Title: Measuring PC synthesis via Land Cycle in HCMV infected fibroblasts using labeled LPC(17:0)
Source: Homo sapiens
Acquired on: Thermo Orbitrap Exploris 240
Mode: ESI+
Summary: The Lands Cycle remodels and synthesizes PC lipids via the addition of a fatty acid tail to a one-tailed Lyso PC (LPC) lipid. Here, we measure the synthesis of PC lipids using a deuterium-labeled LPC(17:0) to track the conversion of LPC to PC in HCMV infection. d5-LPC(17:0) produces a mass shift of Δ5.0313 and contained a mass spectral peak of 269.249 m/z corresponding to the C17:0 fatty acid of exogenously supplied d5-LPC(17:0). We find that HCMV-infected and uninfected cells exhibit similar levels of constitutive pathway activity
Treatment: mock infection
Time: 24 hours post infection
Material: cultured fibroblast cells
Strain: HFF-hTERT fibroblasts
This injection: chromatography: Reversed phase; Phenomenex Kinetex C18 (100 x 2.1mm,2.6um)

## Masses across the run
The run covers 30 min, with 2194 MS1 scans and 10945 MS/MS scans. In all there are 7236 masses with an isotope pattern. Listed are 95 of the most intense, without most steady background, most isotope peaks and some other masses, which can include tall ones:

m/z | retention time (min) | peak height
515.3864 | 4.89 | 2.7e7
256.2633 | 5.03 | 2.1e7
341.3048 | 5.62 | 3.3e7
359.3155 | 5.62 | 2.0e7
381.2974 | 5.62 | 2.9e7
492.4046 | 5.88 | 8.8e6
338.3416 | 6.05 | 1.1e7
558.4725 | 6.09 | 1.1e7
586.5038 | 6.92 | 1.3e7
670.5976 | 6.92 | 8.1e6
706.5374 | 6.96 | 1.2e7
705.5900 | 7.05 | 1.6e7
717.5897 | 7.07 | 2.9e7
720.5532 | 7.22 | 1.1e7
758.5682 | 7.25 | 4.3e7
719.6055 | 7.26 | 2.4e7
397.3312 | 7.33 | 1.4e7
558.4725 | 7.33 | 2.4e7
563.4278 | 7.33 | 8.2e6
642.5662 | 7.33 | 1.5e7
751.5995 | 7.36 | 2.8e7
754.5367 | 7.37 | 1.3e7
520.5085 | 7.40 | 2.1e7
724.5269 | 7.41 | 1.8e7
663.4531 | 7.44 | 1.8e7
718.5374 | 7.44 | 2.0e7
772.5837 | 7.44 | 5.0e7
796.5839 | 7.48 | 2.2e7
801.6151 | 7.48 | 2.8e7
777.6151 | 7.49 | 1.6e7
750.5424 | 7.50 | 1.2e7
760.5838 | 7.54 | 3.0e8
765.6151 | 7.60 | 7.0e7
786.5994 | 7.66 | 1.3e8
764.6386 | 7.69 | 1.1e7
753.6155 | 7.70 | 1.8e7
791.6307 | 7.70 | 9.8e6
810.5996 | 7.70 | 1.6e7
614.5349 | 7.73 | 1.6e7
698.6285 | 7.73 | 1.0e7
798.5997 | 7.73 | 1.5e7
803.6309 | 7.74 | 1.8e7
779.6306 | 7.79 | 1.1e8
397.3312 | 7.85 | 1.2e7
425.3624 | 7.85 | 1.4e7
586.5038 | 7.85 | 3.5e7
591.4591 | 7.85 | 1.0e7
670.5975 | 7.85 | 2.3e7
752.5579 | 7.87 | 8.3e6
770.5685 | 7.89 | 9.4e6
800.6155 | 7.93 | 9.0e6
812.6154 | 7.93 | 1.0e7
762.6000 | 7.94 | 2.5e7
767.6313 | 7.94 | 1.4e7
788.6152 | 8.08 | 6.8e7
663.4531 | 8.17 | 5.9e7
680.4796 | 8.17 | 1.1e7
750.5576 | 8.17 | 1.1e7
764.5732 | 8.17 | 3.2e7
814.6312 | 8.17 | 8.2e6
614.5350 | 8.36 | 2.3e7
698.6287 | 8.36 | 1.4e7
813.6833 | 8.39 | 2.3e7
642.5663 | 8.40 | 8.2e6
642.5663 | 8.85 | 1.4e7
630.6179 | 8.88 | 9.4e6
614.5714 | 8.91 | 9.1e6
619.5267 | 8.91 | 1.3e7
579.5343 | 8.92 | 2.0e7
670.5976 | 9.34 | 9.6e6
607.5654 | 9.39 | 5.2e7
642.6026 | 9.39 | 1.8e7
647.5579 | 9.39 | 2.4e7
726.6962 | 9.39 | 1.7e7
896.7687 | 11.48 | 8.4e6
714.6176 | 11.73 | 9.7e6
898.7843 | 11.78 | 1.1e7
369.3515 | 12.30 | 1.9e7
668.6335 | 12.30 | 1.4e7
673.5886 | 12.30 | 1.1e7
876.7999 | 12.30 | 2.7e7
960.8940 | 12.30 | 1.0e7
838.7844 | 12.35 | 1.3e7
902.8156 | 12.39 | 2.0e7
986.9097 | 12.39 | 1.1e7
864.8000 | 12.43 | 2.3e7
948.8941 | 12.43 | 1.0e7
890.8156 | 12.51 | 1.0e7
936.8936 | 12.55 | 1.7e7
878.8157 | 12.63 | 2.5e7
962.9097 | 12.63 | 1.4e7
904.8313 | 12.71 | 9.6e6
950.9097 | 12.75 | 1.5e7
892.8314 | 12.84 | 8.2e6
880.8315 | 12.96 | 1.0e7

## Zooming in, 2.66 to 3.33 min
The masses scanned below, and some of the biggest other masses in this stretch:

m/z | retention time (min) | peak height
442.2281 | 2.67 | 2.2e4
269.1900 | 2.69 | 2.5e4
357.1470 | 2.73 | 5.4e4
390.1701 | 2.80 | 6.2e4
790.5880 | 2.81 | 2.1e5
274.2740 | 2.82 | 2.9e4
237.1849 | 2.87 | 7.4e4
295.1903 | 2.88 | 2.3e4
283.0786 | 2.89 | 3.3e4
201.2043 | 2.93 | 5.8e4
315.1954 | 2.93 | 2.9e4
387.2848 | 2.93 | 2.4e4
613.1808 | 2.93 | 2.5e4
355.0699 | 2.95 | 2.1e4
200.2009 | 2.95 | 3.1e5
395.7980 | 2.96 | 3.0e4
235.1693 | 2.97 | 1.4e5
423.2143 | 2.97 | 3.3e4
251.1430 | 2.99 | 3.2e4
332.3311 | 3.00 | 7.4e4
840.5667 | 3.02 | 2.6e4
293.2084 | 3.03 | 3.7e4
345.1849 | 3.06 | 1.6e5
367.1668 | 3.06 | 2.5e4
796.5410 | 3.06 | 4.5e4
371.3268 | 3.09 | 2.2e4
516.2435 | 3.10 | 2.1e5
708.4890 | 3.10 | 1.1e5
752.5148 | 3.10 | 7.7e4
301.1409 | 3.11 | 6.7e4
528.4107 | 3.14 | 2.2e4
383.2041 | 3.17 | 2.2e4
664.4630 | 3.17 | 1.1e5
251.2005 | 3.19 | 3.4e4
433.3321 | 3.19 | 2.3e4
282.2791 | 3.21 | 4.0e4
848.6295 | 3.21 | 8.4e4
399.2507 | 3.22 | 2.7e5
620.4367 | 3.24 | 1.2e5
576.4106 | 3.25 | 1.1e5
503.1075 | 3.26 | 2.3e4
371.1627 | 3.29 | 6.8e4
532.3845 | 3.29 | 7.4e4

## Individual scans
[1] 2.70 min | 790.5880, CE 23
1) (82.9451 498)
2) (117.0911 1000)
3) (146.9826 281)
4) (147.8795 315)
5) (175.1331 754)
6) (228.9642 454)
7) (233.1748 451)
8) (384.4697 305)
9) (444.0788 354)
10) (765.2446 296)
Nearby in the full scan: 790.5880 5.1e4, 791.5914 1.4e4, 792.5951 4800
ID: The ion is C39H84NO14+. This scan alone may not settle the call. Much of the strong signal is not assigned to this ion.

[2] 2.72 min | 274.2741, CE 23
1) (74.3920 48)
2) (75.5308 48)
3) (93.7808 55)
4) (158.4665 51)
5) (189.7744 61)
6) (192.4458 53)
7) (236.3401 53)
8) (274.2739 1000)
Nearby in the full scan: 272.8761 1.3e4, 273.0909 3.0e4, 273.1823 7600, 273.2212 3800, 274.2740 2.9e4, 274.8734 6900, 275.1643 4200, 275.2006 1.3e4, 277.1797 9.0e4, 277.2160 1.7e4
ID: Ion formula probably C16H36NO2+. This scan alone may not settle the call.

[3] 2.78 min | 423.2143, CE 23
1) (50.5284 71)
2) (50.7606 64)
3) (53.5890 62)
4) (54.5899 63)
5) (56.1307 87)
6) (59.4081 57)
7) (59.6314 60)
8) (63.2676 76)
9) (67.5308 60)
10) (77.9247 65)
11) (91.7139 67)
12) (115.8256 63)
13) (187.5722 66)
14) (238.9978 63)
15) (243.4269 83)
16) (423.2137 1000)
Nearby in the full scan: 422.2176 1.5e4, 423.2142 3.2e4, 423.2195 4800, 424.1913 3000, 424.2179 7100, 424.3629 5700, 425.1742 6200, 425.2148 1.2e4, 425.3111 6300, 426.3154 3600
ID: Ion formula probably C24H32NaO5+. Another ion of the same compound would help confirm this.

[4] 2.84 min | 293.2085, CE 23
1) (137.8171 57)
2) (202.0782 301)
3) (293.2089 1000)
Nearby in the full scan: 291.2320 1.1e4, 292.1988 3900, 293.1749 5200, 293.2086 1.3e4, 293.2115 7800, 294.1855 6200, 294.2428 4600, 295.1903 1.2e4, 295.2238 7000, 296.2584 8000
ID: Ion formula probably C16H30NaO3+. Another ion of the same compound would help confirm this.

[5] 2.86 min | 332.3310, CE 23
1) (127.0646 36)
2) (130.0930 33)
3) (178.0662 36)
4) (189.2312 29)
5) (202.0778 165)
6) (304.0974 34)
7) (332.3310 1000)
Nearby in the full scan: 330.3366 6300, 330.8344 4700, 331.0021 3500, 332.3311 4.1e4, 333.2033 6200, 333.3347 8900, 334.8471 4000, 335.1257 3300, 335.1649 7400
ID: Ion formula probably C23H42N+.

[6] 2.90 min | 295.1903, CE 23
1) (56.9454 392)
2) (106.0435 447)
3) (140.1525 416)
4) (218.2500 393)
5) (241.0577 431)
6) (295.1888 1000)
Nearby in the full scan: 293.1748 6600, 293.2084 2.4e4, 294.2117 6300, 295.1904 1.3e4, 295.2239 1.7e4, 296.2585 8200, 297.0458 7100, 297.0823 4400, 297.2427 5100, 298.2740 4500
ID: Ion formula probably C17H27O4+. Another ion of the same compound would help confirm this. The spectrum may be mixed.

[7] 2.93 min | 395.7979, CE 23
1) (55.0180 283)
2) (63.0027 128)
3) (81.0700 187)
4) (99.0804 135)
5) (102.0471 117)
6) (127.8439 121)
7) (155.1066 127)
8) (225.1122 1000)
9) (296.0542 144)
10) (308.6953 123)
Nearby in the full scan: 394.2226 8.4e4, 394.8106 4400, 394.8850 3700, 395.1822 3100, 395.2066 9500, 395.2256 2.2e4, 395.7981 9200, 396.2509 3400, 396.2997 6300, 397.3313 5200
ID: Unknown. The spectrum may be mixed.

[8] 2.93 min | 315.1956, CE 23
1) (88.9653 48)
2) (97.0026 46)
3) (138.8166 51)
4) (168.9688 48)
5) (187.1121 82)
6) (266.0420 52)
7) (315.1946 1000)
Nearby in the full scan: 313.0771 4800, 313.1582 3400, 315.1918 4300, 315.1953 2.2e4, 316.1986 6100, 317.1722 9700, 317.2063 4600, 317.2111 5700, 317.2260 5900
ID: The ion is C20H27O3+. This scan alone may not settle the call.

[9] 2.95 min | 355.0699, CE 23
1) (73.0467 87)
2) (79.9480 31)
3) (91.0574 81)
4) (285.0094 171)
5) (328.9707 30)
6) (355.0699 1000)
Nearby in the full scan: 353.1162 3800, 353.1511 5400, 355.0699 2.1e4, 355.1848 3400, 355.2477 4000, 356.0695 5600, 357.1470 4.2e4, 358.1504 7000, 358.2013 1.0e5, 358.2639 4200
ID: Reads as siloxane background ion. This scan alone may not settle the call. (p = 0.93)

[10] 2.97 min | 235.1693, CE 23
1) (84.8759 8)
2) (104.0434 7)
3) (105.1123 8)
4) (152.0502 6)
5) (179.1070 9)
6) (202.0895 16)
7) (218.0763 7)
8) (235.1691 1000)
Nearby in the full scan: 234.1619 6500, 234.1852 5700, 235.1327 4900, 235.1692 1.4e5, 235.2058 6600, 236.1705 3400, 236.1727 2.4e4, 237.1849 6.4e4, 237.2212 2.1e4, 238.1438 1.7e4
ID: Ion formula probably C15H23O2+. This scan alone may not settle the call.

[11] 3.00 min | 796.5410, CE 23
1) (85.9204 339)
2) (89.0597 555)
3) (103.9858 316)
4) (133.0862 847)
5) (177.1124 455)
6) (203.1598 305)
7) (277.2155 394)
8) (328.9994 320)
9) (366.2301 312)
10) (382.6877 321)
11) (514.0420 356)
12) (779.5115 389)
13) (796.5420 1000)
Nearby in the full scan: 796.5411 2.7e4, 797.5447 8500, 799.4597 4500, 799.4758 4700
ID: Tentatively Triton X-100.13, CC(C)(C)CC(C)(C)c1ccc(OCCOCCOCCOCCOCCOCCOCCOCCOCCOCCOCCOCCOCCO)cc1 (C40H74O14, [M+NH4]+). This scan alone may not settle the call. (p = 0.51).
Candidates for C40H74O14 [M+NH4]+, with the chance of each: Triton X-100.13, CC(C)(C)CC(C)(C)c1ccc(OCCOCCOCCOCCOCCOCCOCCOCCOCCOCCOCCOCCOCCO)cc1 51% | CCCCCCCCc1ccc(OCCOCCOCCOCCOCCOCCOCCOCCOCCOCCOCCOCCOCCO)cc1 14% | not listed 35%
Peak assignments: 89.0597 C4H9O2+ | 133.0862 C6H13O3+ | 177.1124 C8H17O4+ | 277.2155 C18H29O2+ | 328.9994 C8H9O14+ | 796.5420 C40H78NO14+ (precursor)

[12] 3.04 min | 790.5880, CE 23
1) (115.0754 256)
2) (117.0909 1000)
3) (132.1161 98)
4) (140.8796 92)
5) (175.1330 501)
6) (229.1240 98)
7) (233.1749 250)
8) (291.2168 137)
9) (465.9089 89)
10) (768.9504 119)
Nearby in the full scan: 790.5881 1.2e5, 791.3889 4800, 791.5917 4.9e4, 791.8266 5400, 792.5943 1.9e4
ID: Likely CC(O)COC(C)COC(C)COC(C)COC(C)COC(C)COC(C)COC(C)COC(C)COC(C)COC(C)COC(C)COC(C)CO (C39H80O14, [M+NH4]+). (p = 0.73). Likely class: Organooxygen compounds.
Candidates for C39H80O14 [M+NH4]+, with the chance of each: CC(O)COC(C)COC(C)COC(C)COC(C)COC(C)COC(C)COC(C)COC(C)COC(C)COC(C)COC(C)COC(C)CO 73% | not listed 27%
Peak assignments: 115.0754 C6H11O2+ | 117.0909 C6H13O2+ | 175.1330 C9H19O3+ | 233.1749 C12H25O4+ | 291.2168 C15H31O5+

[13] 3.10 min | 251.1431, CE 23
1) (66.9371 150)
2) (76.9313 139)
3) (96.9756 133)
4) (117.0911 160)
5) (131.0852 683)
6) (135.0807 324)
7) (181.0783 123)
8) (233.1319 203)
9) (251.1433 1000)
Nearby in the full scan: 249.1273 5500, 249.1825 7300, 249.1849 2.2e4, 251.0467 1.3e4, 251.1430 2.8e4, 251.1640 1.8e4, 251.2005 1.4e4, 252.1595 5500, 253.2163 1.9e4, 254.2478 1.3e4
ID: Ion formula probably C18H19O+. This scan alone may not settle the call. (p = 0.71) The spectrum may be mixed.
Peak assignments: 131.0852 C10H11+ | 135.0807 C9H11O+ | 233.1319 C18H17+ (H2O lost) | 251.1433 C18H19O+ (precursor)

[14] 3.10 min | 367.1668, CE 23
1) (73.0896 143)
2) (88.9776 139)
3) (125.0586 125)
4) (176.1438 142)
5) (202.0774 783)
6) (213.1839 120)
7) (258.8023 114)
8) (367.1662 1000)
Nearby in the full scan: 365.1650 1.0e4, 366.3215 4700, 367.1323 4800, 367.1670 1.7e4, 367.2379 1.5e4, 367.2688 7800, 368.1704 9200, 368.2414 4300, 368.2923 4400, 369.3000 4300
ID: Ion formula probably C24H24NaO2+. Another ion of the same compound would help confirm this. The spectrum may be mixed.

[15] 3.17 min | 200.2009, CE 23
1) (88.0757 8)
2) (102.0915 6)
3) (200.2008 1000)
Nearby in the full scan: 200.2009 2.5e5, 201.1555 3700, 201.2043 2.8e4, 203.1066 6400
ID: [M+H]+ of C12H25NO; a weak lead is Dodecanamide, CCCCCCCCCCCC(N)=O or something close to it. (p = 0.60).
Peak assignments: 88.0757 C4H10NO+ | 102.0915 C5H12NO+ (C7H14 lost) | 200.2008 C12H26NO+ (precursor)

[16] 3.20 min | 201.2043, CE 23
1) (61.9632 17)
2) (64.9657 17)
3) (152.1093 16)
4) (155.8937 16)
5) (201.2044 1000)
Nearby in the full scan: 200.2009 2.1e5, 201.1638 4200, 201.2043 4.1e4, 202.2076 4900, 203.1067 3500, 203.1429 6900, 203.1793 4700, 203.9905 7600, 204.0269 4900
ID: Ion formula probably C12H26NO+. The selected precursor is its M+1 isotope peak.

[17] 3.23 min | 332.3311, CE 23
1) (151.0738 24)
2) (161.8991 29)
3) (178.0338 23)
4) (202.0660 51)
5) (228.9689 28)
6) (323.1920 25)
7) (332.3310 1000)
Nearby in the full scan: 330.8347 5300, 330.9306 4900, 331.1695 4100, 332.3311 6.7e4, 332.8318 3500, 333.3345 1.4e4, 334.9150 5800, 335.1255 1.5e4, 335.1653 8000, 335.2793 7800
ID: The ion is C23H42N+. This scan alone may not settle the call.

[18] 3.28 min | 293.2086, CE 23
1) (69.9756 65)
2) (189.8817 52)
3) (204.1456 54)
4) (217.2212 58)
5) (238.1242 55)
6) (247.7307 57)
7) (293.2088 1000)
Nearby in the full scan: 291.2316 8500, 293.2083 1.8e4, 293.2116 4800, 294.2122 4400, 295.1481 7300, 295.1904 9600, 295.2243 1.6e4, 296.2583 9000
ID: The ion is C16H30NaO3+. Another ion of the same compound would help confirm this.

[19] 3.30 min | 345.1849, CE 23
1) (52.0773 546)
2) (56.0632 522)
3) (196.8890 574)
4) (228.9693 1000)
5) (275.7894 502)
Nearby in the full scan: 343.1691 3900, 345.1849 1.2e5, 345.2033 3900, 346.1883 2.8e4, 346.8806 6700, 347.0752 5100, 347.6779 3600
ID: Ion formula probably C24H25O2+. This scan alone may not settle the call. Much of the strong signal is not assigned to this ion.

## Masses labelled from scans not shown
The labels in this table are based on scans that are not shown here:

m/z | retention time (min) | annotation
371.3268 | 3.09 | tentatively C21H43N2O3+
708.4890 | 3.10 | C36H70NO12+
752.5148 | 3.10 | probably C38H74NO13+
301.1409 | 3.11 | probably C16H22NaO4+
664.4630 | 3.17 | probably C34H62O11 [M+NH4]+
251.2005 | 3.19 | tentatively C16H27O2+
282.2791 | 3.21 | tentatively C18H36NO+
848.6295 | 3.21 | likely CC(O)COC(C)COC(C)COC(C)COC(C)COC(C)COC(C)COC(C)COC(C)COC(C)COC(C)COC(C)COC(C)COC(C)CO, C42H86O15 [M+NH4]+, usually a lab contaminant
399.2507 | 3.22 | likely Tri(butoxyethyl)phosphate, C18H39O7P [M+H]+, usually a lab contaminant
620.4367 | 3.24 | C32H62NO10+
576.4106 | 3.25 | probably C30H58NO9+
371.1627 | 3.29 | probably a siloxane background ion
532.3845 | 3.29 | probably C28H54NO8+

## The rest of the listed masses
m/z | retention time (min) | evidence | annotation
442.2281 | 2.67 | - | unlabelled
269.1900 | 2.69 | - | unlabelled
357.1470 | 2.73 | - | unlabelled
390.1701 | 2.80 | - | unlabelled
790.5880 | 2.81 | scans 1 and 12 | likely CC(O)COC(C)COC(C)COC(C)COC(C)COC(C)COC(C)COC(C)COC(C)COC(C)COC(C)COC(C)COC(C)CO, C39H80O14 [M+NH4]+, usually a lab contaminant
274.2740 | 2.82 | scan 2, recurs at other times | tentatively C16H36NO2+ (perhaps background, or a peak's tail)
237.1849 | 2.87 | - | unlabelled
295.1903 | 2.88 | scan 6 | tentatively C17H27O4+ (the spectrum may be mixed)
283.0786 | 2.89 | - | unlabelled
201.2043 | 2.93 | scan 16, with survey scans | probably an isotope peak of 200.2009
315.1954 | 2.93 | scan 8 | probably C20H27O3+
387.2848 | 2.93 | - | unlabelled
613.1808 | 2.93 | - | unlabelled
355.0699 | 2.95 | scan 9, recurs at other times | probably a siloxane background ion (perhaps background, or a peak's tail)
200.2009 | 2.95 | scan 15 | tentatively Dodecanamide or an isomer, C12H25NO [M+H]+, usually a lab contaminant
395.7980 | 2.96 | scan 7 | unlabelled
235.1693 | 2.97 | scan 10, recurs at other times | tentatively C15H23O2+ (perhaps background, or a peak's tail)
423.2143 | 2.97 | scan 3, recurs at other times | tentatively C24H32NaO5+ (perhaps background, or a peak's tail)
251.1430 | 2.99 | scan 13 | tentatively C18H19O+ (the spectrum may be mixed)
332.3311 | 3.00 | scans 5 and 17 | tentatively C23H42N+
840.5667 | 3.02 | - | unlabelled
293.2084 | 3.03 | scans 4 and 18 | tentatively C16H30NaO3+
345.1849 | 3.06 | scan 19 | tentatively C24H25O2+ (the spectrum may be mixed)
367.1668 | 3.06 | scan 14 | tentatively C24H24NaO2+ (the spectrum may be mixed)
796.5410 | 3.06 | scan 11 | tentatively Triton X-100.13, C40H74O14 [M+NH4]+, usually a lab contaminant
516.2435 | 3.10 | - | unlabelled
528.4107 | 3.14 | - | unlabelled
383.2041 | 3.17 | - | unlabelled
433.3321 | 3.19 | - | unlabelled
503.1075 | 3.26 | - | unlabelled